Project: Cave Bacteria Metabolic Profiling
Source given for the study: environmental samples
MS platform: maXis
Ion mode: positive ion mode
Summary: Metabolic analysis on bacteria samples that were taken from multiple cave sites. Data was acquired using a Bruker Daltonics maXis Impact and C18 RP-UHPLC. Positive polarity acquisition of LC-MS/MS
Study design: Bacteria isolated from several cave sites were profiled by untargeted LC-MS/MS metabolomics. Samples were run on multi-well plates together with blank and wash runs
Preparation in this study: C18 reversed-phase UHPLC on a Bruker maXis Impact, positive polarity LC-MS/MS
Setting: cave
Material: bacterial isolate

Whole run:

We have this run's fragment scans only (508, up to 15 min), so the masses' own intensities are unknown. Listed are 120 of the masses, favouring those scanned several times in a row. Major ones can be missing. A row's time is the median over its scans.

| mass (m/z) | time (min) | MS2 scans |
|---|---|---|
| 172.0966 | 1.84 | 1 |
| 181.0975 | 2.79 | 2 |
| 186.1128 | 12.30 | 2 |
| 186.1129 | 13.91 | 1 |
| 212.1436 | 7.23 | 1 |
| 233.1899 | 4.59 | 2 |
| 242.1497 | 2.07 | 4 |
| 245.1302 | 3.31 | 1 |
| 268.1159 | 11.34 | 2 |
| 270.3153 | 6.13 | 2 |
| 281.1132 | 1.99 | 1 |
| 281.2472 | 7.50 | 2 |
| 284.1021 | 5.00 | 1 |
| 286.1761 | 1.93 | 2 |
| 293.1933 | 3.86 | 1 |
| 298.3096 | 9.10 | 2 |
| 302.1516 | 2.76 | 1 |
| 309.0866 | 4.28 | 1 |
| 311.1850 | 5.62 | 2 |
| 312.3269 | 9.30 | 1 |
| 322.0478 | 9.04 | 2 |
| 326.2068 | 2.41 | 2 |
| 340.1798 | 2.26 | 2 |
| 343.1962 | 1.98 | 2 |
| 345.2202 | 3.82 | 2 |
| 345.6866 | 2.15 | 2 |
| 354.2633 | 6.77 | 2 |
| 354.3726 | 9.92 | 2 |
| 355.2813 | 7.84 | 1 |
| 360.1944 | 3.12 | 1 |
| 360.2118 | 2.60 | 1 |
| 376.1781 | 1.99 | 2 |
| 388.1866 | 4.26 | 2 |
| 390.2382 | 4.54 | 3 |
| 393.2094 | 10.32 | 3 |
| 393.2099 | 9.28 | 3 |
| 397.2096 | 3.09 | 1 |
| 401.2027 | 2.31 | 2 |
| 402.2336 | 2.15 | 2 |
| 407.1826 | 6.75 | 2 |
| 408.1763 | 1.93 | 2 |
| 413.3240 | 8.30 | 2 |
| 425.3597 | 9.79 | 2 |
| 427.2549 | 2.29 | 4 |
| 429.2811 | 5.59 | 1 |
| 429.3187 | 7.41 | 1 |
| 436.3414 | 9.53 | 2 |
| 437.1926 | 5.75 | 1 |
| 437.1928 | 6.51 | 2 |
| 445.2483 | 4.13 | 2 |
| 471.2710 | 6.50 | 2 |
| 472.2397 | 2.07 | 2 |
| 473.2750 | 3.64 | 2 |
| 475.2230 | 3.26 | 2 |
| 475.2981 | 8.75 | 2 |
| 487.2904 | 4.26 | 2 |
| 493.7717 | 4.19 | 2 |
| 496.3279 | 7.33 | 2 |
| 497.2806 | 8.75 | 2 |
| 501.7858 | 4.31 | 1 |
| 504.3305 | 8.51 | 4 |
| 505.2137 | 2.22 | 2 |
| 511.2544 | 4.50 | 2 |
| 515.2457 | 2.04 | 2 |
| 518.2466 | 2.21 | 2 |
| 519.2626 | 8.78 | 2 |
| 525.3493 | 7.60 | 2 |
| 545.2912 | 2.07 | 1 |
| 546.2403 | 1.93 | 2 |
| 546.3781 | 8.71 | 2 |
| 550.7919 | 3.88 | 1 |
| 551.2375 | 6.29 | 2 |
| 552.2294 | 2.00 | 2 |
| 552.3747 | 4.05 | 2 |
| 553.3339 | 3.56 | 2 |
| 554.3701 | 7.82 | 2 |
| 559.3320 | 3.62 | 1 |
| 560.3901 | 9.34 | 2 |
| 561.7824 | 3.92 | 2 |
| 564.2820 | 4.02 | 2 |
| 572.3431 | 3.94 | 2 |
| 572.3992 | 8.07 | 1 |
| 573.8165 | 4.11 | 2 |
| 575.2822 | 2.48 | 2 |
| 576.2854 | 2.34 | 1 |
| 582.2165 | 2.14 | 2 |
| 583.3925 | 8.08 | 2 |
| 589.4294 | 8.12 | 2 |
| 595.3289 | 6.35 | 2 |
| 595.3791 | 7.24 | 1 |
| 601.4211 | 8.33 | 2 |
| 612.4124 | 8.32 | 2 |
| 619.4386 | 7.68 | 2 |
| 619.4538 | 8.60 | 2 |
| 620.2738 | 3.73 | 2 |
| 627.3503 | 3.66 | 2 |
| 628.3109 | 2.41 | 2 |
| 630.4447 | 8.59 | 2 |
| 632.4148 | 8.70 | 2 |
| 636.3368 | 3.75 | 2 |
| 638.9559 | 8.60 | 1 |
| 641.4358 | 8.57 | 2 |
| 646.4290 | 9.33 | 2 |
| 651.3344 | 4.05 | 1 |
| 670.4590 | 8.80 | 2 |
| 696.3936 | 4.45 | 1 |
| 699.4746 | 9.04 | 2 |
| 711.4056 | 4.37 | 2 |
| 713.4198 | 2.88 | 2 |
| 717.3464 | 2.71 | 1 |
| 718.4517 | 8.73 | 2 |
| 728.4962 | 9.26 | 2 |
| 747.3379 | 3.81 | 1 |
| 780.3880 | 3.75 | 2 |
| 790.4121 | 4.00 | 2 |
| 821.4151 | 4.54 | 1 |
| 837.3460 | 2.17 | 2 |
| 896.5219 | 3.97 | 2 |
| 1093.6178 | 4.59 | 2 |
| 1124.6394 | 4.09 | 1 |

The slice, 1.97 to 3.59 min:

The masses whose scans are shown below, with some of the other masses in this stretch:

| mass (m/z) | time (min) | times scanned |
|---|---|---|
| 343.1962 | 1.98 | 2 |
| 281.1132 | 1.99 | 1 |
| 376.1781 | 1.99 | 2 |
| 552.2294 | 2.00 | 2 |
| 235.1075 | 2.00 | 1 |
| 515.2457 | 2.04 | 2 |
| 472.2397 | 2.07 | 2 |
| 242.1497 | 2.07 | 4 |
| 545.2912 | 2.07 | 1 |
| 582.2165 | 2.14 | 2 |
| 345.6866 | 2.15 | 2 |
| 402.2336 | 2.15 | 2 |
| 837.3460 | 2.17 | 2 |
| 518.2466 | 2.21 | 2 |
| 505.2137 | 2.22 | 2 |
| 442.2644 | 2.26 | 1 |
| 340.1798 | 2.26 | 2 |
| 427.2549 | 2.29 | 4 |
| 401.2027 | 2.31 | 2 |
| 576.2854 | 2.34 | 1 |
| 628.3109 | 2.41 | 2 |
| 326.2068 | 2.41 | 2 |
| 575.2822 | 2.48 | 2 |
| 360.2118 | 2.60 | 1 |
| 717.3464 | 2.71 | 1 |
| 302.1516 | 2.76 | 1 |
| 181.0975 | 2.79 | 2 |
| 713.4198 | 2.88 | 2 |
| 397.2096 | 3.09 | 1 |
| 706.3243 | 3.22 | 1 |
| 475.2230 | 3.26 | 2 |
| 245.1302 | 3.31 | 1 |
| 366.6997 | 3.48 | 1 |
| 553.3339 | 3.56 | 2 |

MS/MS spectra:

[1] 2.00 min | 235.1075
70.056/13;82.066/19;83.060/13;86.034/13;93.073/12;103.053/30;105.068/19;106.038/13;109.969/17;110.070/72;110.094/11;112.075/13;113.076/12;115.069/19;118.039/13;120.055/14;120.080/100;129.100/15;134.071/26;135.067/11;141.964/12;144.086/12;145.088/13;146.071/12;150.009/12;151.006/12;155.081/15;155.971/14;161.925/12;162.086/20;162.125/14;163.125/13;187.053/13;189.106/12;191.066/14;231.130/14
Best ion formula, uncertain: C12H15N2O3+.

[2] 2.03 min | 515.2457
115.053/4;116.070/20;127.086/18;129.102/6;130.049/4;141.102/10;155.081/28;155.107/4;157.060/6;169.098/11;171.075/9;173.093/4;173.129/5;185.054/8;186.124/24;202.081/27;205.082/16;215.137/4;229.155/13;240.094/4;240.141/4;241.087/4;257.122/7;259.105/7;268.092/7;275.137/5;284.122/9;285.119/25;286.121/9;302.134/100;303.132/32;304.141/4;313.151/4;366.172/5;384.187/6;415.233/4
Ion C21H35N6O9+, likely [M+H]+ of C21H34N6O9; structure open. Confidence 0.93. Likely class: Carboxylic acids and derivatives. A better scan would help confirm this.
Fragment ions:
115.053: C9H7+
116.070: C5H10NO2+
127.086: C6H11N2O+
129.102: C6H13N2O+
130.049: C5H8NO3+
141.102: C7H13N2O+
155.081: C7H11N2O2+
155.107: C9H15O2+
157.060: C6H9N2O3+
169.098: C8H13N2O2+
173.093: C7H13N2O3+
173.129: C8H17N2O2+
186.124: C8H16N3O2+
202.081: C7H12N3O4+
229.155: C11H21N2O3+
240.094: C5H14N5O6+
240.141: C16H18NO+
366.172: C15H28NO9+ (C6H7N5 lost)
384.187: C16H26N5O6+ (C5H9NO3 lost)
415.233: C17H31N6O6+ (C4H4O3 lost)
Candidates for C21H34N6O9 [M+H]+, with the chance of each:
19% CC(C)C(NC(=O)C(N)CC(N)=O)C(=O)N1CCCC1C(=O)NCC(=O)NC(CCC(=O)O)C(=O)O (in silico)
81% not listed

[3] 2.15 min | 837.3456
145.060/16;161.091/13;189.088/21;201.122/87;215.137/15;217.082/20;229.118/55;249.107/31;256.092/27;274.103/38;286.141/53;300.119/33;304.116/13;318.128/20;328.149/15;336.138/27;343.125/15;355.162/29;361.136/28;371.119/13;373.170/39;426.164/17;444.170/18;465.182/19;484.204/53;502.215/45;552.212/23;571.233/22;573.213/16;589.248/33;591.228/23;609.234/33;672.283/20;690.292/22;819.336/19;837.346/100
Ion C32H53N8O18+, likely [M+H]+ of C32H52N8O18; structure open. Confidence 0.87. Likely class: Polypeptides.
Fragment ions:
819.336: C32H51N8O17+ (H2O lost)
837.346: C32H53N8O18+ (precursor)

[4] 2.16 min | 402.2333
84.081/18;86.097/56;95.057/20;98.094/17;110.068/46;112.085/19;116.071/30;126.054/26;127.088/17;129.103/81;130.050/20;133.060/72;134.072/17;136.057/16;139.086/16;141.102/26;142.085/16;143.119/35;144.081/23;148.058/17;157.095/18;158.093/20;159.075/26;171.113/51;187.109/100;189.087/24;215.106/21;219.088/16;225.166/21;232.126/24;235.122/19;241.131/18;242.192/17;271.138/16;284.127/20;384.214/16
Ion C17H32N5O6+, likely [M+H]+ of C17H31N5O6; structure open. A better scan would help confirm this. Confidence 0.93.
Fragment ions:
84.081: C5H10N+
86.097: C5H12N+
116.071: C5H10NO2+
126.054: C6H8NO2+
127.088: C6H11N2O+
129.103: C6H13N2O+
130.050: C5H8NO3+
133.060: C4H9N2O3+
134.072: C7H8N3+
139.086: C7H11N2O+
141.102: C7H13N2O+
143.119: C7H15N2O+
144.081: C10H10N+
158.093: C6H12N3O2+
171.113: C8H15N2O2+
187.109: C8H15N2O3+
189.087: C7H13N2O4+
215.106: C14H15O2+
271.138: C11H19N4O4+ (C6H13NO2 lost)

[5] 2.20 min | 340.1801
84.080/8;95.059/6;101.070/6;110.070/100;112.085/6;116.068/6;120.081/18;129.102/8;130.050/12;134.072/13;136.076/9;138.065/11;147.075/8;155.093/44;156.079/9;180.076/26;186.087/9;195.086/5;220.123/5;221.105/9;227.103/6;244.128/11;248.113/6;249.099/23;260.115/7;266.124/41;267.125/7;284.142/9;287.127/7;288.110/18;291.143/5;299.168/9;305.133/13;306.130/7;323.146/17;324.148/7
Reads as metal adduct ion. Confidence 0.62.

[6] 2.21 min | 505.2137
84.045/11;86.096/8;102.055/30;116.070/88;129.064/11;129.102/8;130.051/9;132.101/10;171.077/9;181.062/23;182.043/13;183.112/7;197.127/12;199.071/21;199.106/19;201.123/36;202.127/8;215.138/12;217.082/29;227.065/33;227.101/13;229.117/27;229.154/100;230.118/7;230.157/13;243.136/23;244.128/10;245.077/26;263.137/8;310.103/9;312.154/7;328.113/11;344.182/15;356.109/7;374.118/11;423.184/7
Best ion formula, uncertain: C20H33N4O11+. Confidence 0.51.
Fragment ions:
84.045: C4H6NO+
86.096: C5H12N+
102.055: C4H8NO2+
116.070: C5H10NO2+
129.102: C6H13N2O+
130.051: C5H8NO3+
132.101: C6H14NO2+
171.077: C7H11N2O3+
181.062: C8H9N2O3+
183.112: C9H15N2O2+
199.071: C8H11N2O4+
199.106: C9H15N2O3+
201.123: C9H17N2O3+
215.138: C10H19N2O3+
217.082: C8H13N2O5+
227.065: C9H11N2O5+
229.117: C10H17N2O4+
229.154: C11H21N2O3+
230.118: C14H16NO2+
244.128: C10H18N3O4+
245.077: C9H13N2O6+
310.103: C13H16N3O6+ (C7H17NO5 lost)
312.154: C14H22N3O5+ (C6H11NO6 lost)
328.113: C13H18N3O7+ (C7H15NO4 lost)
344.182: C15H26N3O6+ (C5H7NO5 lost)
356.109: C14H18N3O8+ (C6H15NO3 lost)
374.118: C14H20N3O9+ (C6H13NO2 lost)

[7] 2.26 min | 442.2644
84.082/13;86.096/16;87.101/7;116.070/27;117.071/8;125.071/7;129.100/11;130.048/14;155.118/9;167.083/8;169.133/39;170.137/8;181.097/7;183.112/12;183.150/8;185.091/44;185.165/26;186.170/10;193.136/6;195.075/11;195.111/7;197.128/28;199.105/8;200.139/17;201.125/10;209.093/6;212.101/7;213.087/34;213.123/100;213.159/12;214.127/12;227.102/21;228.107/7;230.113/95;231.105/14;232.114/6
Best ion formula, uncertain: C20H36N5O6+. A better scan would help confirm this. Confidence 0.89.
Fragment ions:
84.082: C5H10N+
86.096: C5H12N+
116.070: C5H10NO2+
125.071: C6H9N2O+
155.118: C8H15N2O+
167.083: C8H11N2O2+
169.133: C9H17N2O+
181.097: C9H13N2O2+
183.150: C10H19N2O+
185.091: C8H13N2O3+
185.165: C10H21N2O+
193.136: C11H17N2O+
197.128: C10H17N2O2+
200.139: C9H18N3O2+
201.125: C9H17N2O3+
209.093: C10H13N2O3+
213.087: C9H13N2O4+
213.123: C10H17N2O3+
213.159: C11H21N2O2+
227.102: C10H15N2O4+
230.113: C9H16N3O4+
232.114: C17H14N+

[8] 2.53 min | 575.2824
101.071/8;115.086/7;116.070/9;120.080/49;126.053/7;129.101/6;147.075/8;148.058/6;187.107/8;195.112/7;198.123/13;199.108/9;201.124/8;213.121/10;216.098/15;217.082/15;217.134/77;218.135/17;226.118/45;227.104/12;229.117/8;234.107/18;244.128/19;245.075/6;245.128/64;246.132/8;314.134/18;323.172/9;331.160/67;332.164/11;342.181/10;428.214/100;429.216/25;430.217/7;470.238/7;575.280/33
[M+H]+ of C27H38N6O8; probably NC(=O)CCC(NC(=O)C1CCCN1C(=O)C1CCCN1C(=O)C(N)Cc1ccccc1)C(=O)NC(CO)C(=O)O or a near isomer. Confidence 0.75. Likely class: Polypeptides.
Fragment ions:
101.071: C4H9N2O+
115.086: C5H11N2O+
116.070: C5H10NO2+
120.080: C8H10N+
129.101: C6H13N2O+
187.107: C8H15N2O3+
195.112: C10H15N2O2+
198.123: C9H16N3O2+
199.108: C9H15N2O3+
201.124: C9H17N2O3+
216.098: C8H14N3O4+
217.134: C13H17N2O+
226.118: C10H16N3O3+
234.107: C8H16N3O5+
245.128: C14H17N2O2+
470.238: C24H32N5O5+ (C3H7NO3 lost)
575.280: C27H39N6O8+ (precursor)

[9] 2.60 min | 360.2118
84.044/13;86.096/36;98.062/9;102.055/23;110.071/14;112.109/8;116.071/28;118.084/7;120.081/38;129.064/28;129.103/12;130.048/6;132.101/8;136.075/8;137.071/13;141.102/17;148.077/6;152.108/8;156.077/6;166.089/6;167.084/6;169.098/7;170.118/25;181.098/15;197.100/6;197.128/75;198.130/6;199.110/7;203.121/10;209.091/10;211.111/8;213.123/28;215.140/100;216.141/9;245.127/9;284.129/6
Fragments with one fitting formula: 116.071 C5H10NO2+, 102.055 C4H8NO2+, 86.096 C5H12N+. Commonly read as 86.096 (leucine or isoleucine immonium), though other structures fit. Candidate ion formulas, none certain: C16H30N3O6+ 0.15. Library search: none.

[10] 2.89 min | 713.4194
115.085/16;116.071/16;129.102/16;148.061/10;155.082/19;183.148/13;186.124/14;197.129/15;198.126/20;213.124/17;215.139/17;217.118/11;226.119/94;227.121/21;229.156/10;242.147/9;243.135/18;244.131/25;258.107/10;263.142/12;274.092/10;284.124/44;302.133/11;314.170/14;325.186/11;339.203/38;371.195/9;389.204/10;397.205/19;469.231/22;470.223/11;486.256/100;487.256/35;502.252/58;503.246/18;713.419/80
Best ion formula, uncertain: C32H57N8O10+. Confidence 0.66.
Fragment ions:
116.071: C5H10NO2+
129.102: C6H13N2O+
155.082: C7H11N2O2+
183.148: C10H19N2O+
186.124: C8H16N3O2+
197.129: C10H17N2O2+
213.124: C10H17N2O3+
226.119: C10H16N3O3+
229.156: C11H21N2O3+
242.147: C6H20N5O5+
502.252: C21H36N5O9+
503.246: C20H35N6O9+
713.419: C32H57N8O10+ (precursor)

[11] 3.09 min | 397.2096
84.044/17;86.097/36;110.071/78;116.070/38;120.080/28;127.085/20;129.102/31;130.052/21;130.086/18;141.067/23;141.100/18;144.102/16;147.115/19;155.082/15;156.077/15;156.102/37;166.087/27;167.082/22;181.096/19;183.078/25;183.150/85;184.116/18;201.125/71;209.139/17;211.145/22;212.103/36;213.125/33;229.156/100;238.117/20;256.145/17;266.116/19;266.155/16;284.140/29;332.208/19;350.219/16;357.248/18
Ion C18H29N4O6+, likely [M+H]+ of C18H28N4O6; structure open. A better scan would help confirm this. Confidence 0.81.
Fragment ions:
84.044: C4H6NO+
86.097: C5H12N+
110.071: C5H8N3+
116.070: C5H10NO2+
120.080: C8H10N+
127.085: C6H11N2O+
129.102: C6H13N2O+
130.052: C5H8NO3+
130.086: C6H12NO2+
141.067: C6H9N2O2+
141.100: C7H13N2O+
144.102: C7H14NO2+
147.115: C11H15+
155.082: C7H11N2O2+
156.077: C6H10N3O2+
156.102: C8H14NO2+
166.087: C9H12NO2+
167.082: C8H11N2O2+
181.096: C9H13N2O2+
183.078: C8H11N2O3+
183.150: C10H19N2O+
201.125: C9H17N2O3+ (C9H12N2O3 lost)
211.145: C11H19N2O2+ (C7H10N2O4 lost)
212.103: C9H14N3O3+ (C9H15NO3 lost)
213.125: C10H17N2O3+ (C8H12N2O3 lost)
229.156: C11H21N2O3+ (C7H8N2O3 lost)
238.117: C11H16N3O3+ (C7H13NO3 lost)
256.145: C15H18N3O+
284.140: C16H18N3O2+

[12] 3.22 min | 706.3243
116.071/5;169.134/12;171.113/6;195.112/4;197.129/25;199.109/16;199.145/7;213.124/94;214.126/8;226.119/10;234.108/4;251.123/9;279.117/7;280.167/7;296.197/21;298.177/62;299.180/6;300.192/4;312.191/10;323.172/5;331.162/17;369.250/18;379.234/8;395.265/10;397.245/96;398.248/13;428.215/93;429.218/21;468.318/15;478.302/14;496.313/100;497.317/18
Ion C32H48N7O9S+, likely [M+H]+ of C32H47N7O9S; structure open. Confidence 0.91. Likely class: Polypeptides. A better scan would help confirm this.
Fragment ions:
116.071: C5H10NO2+
169.134: C9H17N2O+
171.113: C8H15N2O2+
195.112: C10H15N2O2+
197.129: C10H17N2O2+
199.109: C9H15N2O3+
199.145: C10H19N2O2+
213.124: C10H17N2O3+
226.119: C10H16N3O3+
Candidates for C32H47N7O9S [M+H]+, with the chance of each:
19% CSCCC(N)C(=O)NC(Cc1ccccc1)C(=O)N1CCCC1C(=O)N1CCCC1C(=O)NC(CCC(N)=O)C(=O)NC(CO)C(=O)O (in silico)
81% not listed

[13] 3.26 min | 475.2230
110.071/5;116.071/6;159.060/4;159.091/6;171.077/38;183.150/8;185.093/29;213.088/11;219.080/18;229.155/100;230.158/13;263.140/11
Ion C20H35N4O7S+, likely [M+H]+ of C20H34N4O7S; structure open. A better scan would help confirm this. Confidence 0.90.
Fragment ions:
110.071: C5H8N3+
116.071: C5H10NO2+
159.060: C6H11N2OS+
159.091: C10H11N2+
171.077: C7H11N2O3+
183.150: C10H19N2O+
185.093: C8H13N2O3+
213.088: C9H13N2O4+
229.155: C11H21N2O3+

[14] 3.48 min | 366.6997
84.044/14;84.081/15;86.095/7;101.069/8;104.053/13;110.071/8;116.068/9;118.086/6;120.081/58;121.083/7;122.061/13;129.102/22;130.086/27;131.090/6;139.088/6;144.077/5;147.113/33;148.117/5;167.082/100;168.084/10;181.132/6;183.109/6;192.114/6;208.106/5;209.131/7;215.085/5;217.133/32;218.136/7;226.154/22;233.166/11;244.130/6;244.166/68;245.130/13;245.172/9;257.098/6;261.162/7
Fragments with one fitting formula: 118.086 C5H12NO2+, 101.069 C4H9N2O+, 86.095 C5H12N+, 84.081 C5H10N+. Formula: undetermined. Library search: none.

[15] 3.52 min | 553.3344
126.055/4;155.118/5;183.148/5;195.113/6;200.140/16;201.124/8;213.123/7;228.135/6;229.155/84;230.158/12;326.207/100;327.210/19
Tentatively CCC(C)C(NC(=O)C(N)CC(N)=O)C(=O)N1CCCC1C(=O)N1CCCC1C(=O)NC(CC(C)C)C(=O)O or a related isomer (C26H44N6O7, [M+H]+). Confidence 0.52. Likely class: Polypeptides. A better scan would help confirm this.
Fragment ions:
126.055: C6H8NO2+
155.118: C8H15N2O+
183.148: C10H19N2O+
195.113: C10H15N2O2+
200.140: C9H18N3O2+
201.124: C9H17N2O3+
213.123: C10H17N2O3+
228.135: C10H18N3O3+
229.155: C11H21N2O3+

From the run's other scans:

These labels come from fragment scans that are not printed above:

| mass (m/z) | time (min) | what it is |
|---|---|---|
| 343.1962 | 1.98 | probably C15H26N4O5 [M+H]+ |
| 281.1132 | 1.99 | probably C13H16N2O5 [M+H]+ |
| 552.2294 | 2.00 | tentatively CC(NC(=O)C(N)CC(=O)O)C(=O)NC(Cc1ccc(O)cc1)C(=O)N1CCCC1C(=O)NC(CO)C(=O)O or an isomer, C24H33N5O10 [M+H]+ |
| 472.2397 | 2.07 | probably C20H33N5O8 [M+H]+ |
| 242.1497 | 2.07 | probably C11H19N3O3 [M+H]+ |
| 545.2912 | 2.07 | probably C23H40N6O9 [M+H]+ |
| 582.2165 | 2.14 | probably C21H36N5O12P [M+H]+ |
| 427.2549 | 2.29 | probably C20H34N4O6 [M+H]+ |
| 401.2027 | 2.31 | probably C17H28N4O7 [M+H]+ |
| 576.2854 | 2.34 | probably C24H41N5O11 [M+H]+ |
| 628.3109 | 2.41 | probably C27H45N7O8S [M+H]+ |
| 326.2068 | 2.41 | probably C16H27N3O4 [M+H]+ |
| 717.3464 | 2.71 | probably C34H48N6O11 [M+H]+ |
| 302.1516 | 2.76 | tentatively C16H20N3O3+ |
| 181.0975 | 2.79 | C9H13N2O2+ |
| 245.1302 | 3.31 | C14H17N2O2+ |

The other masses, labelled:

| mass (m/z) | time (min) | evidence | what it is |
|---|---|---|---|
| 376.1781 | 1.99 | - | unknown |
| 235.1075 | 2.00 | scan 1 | tentatively C12H15N2O3+ |
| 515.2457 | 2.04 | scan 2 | probably C21H34N6O9 [M+H]+ |
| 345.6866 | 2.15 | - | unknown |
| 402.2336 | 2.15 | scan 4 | probably C17H31N5O6 [M+H]+ |
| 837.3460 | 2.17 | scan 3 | probably C32H52N8O18 [M+H]+ |
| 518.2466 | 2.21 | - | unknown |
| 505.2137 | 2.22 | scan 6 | tentatively C20H33N4O11+ |
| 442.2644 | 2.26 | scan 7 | tentatively C20H36N5O6+ |
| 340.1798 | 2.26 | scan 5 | probably a metal adduct ion |
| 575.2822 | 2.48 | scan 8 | likely NC(=O)CCC(NC(=O)C1CCCN1C(=O)C1CCCN1C(=O)C(N)Cc1ccccc1)C(=O)NC(CO)C(=O)O or an isomer, C27H38N6O8 [M+H]+ |
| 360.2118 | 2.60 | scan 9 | unknown |
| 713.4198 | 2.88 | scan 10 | tentatively C32H57N8O10+ |
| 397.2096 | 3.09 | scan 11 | probably C18H28N4O6 [M+H]+ |
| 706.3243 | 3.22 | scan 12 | probably C32H47N7O9S [M+H]+ |
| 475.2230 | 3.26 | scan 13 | probably C20H34N4O7S [M+H]+ |
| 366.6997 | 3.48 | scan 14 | unknown |
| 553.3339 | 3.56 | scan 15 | tentatively CCC(C)C(NC(=O)C(N)CC(N)=O)C(=O)N1CCCC1C(=O)N1CCCC1C(=O)NC(CC(C)C)C(=O)O or an isomer, C26H44N6O7 [M+H]+ |